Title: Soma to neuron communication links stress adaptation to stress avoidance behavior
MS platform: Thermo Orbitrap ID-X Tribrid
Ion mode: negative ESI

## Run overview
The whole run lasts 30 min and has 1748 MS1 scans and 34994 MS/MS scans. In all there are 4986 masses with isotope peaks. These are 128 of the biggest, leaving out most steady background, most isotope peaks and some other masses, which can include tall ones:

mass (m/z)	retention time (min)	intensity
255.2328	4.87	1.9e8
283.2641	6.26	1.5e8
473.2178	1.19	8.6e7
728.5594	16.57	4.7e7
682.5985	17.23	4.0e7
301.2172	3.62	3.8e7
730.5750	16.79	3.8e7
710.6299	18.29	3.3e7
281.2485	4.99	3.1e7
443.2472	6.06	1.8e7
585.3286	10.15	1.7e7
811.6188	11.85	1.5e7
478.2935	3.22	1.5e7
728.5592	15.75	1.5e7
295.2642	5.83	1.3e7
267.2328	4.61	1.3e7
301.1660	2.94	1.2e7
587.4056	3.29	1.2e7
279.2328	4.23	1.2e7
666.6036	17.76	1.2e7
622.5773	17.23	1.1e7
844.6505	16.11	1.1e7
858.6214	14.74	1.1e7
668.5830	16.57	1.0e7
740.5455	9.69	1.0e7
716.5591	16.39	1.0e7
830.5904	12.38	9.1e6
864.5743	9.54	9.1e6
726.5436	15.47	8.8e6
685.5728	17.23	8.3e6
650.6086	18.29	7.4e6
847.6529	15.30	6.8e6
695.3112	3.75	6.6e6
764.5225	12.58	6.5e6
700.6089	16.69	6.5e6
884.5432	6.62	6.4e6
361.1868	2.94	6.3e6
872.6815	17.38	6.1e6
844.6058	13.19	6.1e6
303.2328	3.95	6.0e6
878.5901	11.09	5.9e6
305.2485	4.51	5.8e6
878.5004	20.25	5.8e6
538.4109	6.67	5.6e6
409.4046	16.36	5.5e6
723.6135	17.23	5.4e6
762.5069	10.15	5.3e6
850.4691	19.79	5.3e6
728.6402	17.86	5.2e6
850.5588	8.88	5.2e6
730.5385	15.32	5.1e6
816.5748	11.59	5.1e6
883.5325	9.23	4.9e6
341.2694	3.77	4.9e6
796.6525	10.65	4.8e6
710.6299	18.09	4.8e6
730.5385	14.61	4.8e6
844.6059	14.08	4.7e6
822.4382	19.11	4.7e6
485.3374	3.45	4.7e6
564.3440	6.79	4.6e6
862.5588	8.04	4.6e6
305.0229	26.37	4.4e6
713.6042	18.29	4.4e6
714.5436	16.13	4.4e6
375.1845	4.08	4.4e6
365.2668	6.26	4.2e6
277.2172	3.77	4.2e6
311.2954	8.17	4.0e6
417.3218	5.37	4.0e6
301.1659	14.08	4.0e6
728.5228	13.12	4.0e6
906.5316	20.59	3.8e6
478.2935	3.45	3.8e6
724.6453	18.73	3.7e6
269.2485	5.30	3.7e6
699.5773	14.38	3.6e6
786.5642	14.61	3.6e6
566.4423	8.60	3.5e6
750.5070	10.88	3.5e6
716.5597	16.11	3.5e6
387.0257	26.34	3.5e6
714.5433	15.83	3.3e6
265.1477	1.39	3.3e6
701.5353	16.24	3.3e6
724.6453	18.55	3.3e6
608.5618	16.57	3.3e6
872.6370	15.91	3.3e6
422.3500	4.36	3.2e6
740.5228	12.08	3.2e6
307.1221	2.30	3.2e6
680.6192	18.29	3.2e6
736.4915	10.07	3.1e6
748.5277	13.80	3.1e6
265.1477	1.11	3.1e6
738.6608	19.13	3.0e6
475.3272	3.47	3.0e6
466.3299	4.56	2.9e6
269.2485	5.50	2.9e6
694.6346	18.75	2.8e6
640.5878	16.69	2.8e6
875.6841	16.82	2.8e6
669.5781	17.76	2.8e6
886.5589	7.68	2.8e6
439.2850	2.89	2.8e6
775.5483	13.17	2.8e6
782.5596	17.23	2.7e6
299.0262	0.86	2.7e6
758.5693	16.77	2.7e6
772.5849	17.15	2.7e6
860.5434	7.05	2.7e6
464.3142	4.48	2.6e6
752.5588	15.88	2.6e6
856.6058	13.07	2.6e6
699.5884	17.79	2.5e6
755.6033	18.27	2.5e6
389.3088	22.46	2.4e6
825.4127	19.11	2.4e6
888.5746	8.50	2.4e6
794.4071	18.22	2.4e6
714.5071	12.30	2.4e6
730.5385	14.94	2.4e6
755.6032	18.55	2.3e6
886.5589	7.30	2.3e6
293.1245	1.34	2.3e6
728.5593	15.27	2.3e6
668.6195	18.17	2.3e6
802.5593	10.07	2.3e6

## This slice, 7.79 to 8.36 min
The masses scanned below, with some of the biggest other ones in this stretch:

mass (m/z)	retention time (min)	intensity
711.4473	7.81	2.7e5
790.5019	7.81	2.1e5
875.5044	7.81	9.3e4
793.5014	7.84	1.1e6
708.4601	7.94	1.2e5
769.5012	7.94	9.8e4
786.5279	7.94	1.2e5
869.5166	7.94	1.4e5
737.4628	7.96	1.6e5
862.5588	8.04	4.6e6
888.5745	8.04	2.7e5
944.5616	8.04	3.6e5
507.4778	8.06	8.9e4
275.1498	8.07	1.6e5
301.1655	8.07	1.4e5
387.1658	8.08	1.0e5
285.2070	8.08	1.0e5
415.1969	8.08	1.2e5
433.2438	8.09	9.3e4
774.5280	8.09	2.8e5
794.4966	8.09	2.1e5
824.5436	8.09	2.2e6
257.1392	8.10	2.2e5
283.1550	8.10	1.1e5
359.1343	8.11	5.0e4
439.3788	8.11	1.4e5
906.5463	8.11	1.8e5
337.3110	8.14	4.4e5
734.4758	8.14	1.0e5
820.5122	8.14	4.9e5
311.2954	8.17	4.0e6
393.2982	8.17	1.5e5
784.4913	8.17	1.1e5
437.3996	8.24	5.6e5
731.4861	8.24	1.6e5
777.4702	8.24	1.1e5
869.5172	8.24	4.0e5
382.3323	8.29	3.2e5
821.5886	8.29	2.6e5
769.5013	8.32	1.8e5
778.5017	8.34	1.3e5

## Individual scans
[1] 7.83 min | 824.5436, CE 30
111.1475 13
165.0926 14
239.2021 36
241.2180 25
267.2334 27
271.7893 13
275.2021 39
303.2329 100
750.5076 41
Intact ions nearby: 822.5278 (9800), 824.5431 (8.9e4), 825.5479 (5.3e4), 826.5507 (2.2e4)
phosphatidylcholine; PC 35:5; C43H76NO8P; [M+CH3COO]-.
Assigned peaks:
  165.0926 C10H13O2-
  239.2021 C15H27O2-
  241.2180 C15H29O2-
  267.2334 C17H31O2-
  275.2021 C18H27O2-
  303.2329 C20H31O2-
  750.5076 C42H73NO8P- (loss of C3H6O2)

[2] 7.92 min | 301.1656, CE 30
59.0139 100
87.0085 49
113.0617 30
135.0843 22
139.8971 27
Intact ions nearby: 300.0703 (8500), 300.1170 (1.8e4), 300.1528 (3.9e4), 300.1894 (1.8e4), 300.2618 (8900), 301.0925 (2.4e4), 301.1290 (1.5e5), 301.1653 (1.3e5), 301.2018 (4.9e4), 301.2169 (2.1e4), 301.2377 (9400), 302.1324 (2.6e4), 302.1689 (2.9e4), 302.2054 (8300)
Ion formula C15H25O6-; adduct and structure open.
Assigned peaks:
  59.0139 C2H3O2-
  87.0085 C3H3O3-
  113.0617 C6H9O2-

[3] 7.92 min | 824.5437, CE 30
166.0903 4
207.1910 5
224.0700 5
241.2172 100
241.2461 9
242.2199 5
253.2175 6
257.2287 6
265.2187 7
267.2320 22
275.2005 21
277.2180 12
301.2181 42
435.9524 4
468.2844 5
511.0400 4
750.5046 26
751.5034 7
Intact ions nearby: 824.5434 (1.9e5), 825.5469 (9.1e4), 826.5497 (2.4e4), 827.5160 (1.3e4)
Lipid: PC 35:5 (C43H76NO8P, [M+CH3COO]-).
Assigned peaks:
  224.0700 C7H15NO5P-
  241.2172 C15H29O2-
  253.2175 C16H29O2-
  267.2320 C17H31O2-
  277.2180 C18H29O2-
  301.2181 C20H29O2-

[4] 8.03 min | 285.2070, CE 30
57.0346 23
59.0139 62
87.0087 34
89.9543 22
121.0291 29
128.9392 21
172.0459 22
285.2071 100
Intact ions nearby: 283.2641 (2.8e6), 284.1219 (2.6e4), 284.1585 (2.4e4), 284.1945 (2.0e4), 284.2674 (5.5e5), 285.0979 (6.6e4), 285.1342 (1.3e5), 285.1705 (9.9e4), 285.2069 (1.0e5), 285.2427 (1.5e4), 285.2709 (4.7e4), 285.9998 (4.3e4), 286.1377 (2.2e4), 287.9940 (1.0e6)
Tentative composition C16H29O4-. The spectrum may be mixed.
Assigned peaks:
  57.0346 C3H5O-
  59.0139 C2H3O2-
  87.0087 C3H3O3-
  121.0291 C7H5O2-
  285.2071 C16H29O4- (precursor)

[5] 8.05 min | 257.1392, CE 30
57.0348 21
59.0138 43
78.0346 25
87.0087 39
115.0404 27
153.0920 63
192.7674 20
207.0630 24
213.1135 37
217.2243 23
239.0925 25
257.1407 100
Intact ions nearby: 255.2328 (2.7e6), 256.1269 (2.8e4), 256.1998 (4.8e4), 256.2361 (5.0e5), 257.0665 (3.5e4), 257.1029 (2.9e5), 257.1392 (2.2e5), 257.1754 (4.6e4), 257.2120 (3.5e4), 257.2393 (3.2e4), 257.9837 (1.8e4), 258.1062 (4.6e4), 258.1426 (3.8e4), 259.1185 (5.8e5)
Tentative composition C13H21O5-. The spectrum may be mixed.
Assigned peaks:
  57.0348 C3H5O-
  59.0138 C2H3O2-
  87.0087 C3H3O3-
  115.0404 C5H7O3-
  153.0920 C9H13O2-
  213.1135 C11H17O4- (loss of C2H4O)
  257.1407 C13H21O5- (precursor)

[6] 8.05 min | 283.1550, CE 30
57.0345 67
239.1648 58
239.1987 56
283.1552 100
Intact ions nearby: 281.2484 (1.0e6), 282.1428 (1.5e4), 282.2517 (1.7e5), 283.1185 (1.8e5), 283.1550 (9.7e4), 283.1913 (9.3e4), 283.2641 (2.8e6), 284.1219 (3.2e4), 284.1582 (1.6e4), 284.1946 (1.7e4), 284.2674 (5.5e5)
[M-H]- of C15H24O5; a weak lead is Dihydroartemisinin, CC1CCC2C(C)C(O)OC3OC4(C)CCC1C32OO4 or something close to it. The spectrum may be mixed.
Candidates for C15H24O5 [M-H]-, with the chance of each:
  Dihydroartemisinin, CC1CCC2C(C)C(O)OC3OC4(C)CCC1C32OO4: 27%
  CC1CCC2(C(C)C(=O)O)OC2C(C)C1CCC(=O)O: 5%
  not listed: 68%
Assigned peaks:
  57.0345 C3H5O-
  239.1648 C14H23O3- (loss of CO2)
  283.1552 C15H23O5- (precursor)

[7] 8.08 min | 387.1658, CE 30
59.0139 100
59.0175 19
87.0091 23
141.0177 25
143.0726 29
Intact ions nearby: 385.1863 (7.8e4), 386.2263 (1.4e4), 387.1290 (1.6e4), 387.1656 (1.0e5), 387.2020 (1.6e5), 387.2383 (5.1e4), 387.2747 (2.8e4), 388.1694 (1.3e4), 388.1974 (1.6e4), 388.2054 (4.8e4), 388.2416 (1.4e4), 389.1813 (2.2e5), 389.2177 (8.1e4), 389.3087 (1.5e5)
Tentative composition C18H27O9-. The spectrum may be mixed.
Assigned peaks:
  59.0139 C2H3O2-
  87.0091 C3H3O3-

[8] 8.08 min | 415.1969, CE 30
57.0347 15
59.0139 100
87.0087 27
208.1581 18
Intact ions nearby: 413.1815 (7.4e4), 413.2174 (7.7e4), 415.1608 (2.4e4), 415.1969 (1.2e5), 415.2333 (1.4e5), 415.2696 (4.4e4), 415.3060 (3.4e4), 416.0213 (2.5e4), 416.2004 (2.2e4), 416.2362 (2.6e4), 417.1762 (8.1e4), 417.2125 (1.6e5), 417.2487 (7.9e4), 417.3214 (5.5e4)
Tentative composition C20H31O9-. The spectrum may be mixed.
Assigned peaks:
  57.0347 C3H5O-
  59.0139 C2H3O2-
  87.0087 C3H3O3-

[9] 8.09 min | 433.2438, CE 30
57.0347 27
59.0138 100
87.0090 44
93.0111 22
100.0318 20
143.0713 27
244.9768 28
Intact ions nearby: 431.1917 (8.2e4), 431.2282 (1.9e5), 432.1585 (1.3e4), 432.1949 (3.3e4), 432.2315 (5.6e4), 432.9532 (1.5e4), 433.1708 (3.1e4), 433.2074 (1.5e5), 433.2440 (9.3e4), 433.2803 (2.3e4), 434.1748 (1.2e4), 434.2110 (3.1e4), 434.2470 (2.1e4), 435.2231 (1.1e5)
Tentative composition C21H37O9-. This scan alone may not settle the call. The spectrum may be mixed.
Assigned peaks:
  57.0347 C3H5O-
  59.0138 C2H3O2-
  87.0090 C3H3O3-
  143.0713 C7H11O3-

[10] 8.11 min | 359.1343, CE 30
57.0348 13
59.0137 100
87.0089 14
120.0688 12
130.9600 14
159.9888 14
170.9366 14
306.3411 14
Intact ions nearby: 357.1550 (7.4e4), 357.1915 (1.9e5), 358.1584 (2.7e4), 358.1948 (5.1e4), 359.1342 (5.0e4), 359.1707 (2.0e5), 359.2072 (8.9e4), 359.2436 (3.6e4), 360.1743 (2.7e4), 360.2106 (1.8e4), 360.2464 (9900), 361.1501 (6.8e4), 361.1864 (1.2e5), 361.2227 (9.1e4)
Tentative composition C16H23O9-. This ion alone may not settle the call. The spectrum may be mixed.
Assigned peaks:
  57.0348 C3H5O-
  59.0137 C2H3O2-
  87.0089 C3H3O3-

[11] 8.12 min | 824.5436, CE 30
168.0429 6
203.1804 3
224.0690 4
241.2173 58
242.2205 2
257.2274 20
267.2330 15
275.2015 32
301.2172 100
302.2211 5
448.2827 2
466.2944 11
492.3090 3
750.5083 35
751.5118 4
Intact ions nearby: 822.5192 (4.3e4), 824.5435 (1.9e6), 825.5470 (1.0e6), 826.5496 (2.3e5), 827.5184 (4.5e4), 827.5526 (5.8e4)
PC 15:0_20:5, C43H76NO8P, [M+CH3COO]-; phosphatidylcholine by its class-specific fragments.
Assigned peaks:
  168.0429 C4H11NO4P-
  224.0690 C7H15NO5P-
  241.2173 C15H29O2-
  257.2274 C19H29-
  267.2330 C17H31O2-
  275.2015 C18H27O2-
  301.2172 C20H29O2-
  466.2944 C22H45NO7P-
  750.5083 C42H73NO8P- (loss of C3H6O2)

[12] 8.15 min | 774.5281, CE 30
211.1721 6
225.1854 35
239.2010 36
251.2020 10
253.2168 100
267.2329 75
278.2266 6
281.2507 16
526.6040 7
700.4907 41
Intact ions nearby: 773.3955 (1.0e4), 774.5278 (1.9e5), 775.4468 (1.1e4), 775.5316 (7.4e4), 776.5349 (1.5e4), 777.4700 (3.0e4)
Fragments are those of a phosphatidylcholine. Mass fits PC 31:2, C39H74NO8P, as [M+CH3COO]-.
Assigned peaks:
  225.1854 C14H25O2-
  239.2010 C15H27O2-
  251.2020 C16H27O2-
  253.2168 C16H29O2-
  267.2329 C17H31O2-
  700.4907 C38H71NO8P- (loss of C3H6O2)

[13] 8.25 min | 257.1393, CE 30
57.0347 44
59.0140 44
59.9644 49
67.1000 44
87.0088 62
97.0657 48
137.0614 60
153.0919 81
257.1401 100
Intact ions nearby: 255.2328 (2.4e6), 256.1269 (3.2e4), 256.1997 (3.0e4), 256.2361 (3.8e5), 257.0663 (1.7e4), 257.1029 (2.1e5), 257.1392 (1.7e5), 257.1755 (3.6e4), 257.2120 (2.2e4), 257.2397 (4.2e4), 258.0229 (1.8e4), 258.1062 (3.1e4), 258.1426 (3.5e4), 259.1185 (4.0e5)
Ion formula C13H21O5-; adduct and structure open.
Assigned peaks:
  57.0347 C3H5O-
  59.0140 C2H3O2-
  87.0088 C3H3O3-
  97.0657 C6H9O-
  137.0614 C8H9O2-
  153.0919 C9H13O2-
  257.1401 C13H21O5- (precursor)

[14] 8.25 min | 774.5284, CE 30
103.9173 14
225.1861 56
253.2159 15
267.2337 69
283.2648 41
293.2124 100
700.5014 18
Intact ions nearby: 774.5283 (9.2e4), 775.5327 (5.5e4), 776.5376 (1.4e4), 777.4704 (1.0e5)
C41H77NO10P-; most likely C39H74NO8P as [M+CH3COO]-. No structure assigned.
Assigned peaks:
  225.1861 C14H25O2-
  267.2337 C17H31O2-
  283.2648 C18H35O2-
  293.2124 C18H29O3-

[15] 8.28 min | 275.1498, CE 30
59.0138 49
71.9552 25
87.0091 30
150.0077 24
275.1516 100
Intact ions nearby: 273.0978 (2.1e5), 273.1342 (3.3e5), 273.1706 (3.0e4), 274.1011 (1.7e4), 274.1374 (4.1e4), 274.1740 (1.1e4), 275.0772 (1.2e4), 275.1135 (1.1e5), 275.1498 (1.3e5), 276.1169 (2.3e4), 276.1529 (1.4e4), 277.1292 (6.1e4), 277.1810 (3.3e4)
Ion formula C13H23O6-; adduct and structure open.
Assigned peaks:
  59.0138 C2H3O2-
  87.0091 C3H3O3-
  275.1516 C13H23O6- (precursor)

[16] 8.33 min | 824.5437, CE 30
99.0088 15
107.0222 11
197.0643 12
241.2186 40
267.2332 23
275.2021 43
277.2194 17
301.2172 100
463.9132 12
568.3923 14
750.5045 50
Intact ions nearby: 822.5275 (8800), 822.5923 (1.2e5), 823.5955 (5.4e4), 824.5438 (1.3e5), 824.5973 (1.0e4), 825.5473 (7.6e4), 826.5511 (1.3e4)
phosphatidylcholine; PC 35:5; C43H76NO8P; [M+CH3COO]-. Only the total of carbons and double bonds is known.
Assigned peaks:
  99.0088 C4H3O3-
  267.2332 C17H31O2-
  275.2021 C18H27O2-
  301.2172 C20H29O2-

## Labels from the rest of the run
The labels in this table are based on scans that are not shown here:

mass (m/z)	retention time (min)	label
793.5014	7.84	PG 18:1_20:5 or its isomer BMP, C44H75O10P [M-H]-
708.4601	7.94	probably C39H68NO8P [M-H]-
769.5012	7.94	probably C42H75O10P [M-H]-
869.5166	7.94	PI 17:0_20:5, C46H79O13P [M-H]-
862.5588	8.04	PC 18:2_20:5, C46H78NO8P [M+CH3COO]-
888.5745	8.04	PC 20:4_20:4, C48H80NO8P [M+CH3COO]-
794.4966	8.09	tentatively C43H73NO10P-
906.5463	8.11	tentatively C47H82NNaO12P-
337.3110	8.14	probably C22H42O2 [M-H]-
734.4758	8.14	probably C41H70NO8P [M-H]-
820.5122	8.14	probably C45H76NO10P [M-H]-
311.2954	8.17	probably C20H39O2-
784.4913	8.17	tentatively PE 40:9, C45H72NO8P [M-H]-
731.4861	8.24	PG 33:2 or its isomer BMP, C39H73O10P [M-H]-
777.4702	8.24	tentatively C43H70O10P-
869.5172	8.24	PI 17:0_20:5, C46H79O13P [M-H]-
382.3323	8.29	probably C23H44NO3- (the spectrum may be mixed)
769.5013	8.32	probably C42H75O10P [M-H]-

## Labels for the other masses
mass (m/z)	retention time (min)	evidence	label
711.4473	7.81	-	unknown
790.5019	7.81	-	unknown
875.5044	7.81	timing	probably [M-H+CH3COONa]- of the molecule that gives 793.5014 (PG 18:1_20:5 or its isomer BMP)
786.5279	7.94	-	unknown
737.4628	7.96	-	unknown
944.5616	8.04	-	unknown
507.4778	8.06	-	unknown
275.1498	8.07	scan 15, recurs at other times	C13H23O6- (perhaps background, or a peak's tail)
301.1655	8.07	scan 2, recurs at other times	C15H25O6- (perhaps background, or a peak's tail)
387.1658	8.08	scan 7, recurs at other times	tentatively C18H27O9- (the spectrum may be mixed) (perhaps background, or a peak's tail)
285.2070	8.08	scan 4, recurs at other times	tentatively C16H29O4- (the spectrum may be mixed) (perhaps background, or a peak's tail)
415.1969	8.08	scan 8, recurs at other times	tentatively C20H31O9- (the spectrum may be mixed) (perhaps background, or a peak's tail)
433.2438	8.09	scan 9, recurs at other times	tentatively C21H37O9- (the spectrum may be mixed) (perhaps background, or a peak's tail)
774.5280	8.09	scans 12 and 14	PC 31:2, C39H74NO8P [M+CH3COO]-
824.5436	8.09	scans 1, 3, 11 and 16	PC 35:5, C43H76NO8P [M+CH3COO]-
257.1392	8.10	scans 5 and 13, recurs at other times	tentatively C13H21O5- (the spectrum may be mixed) (perhaps background, or a peak's tail)
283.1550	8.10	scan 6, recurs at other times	tentatively Dihydroartemisinin or an isomer, C15H24O5 [M-H]- (the spectrum may be mixed) (perhaps background, or a peak's tail)
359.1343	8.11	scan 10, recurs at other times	tentatively C16H23O9- (the spectrum may be mixed) (perhaps background, or a peak's tail)
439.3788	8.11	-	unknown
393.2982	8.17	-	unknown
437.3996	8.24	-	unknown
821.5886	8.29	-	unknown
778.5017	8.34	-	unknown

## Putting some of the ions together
- At 7.84 min, 2 masses probably come from one molecule, PG 18:1_20:5 or its isomer BMP (C44H75O10P): 793.5014 [M-H]- and 875.5044 [M-H+CH3COONa]-.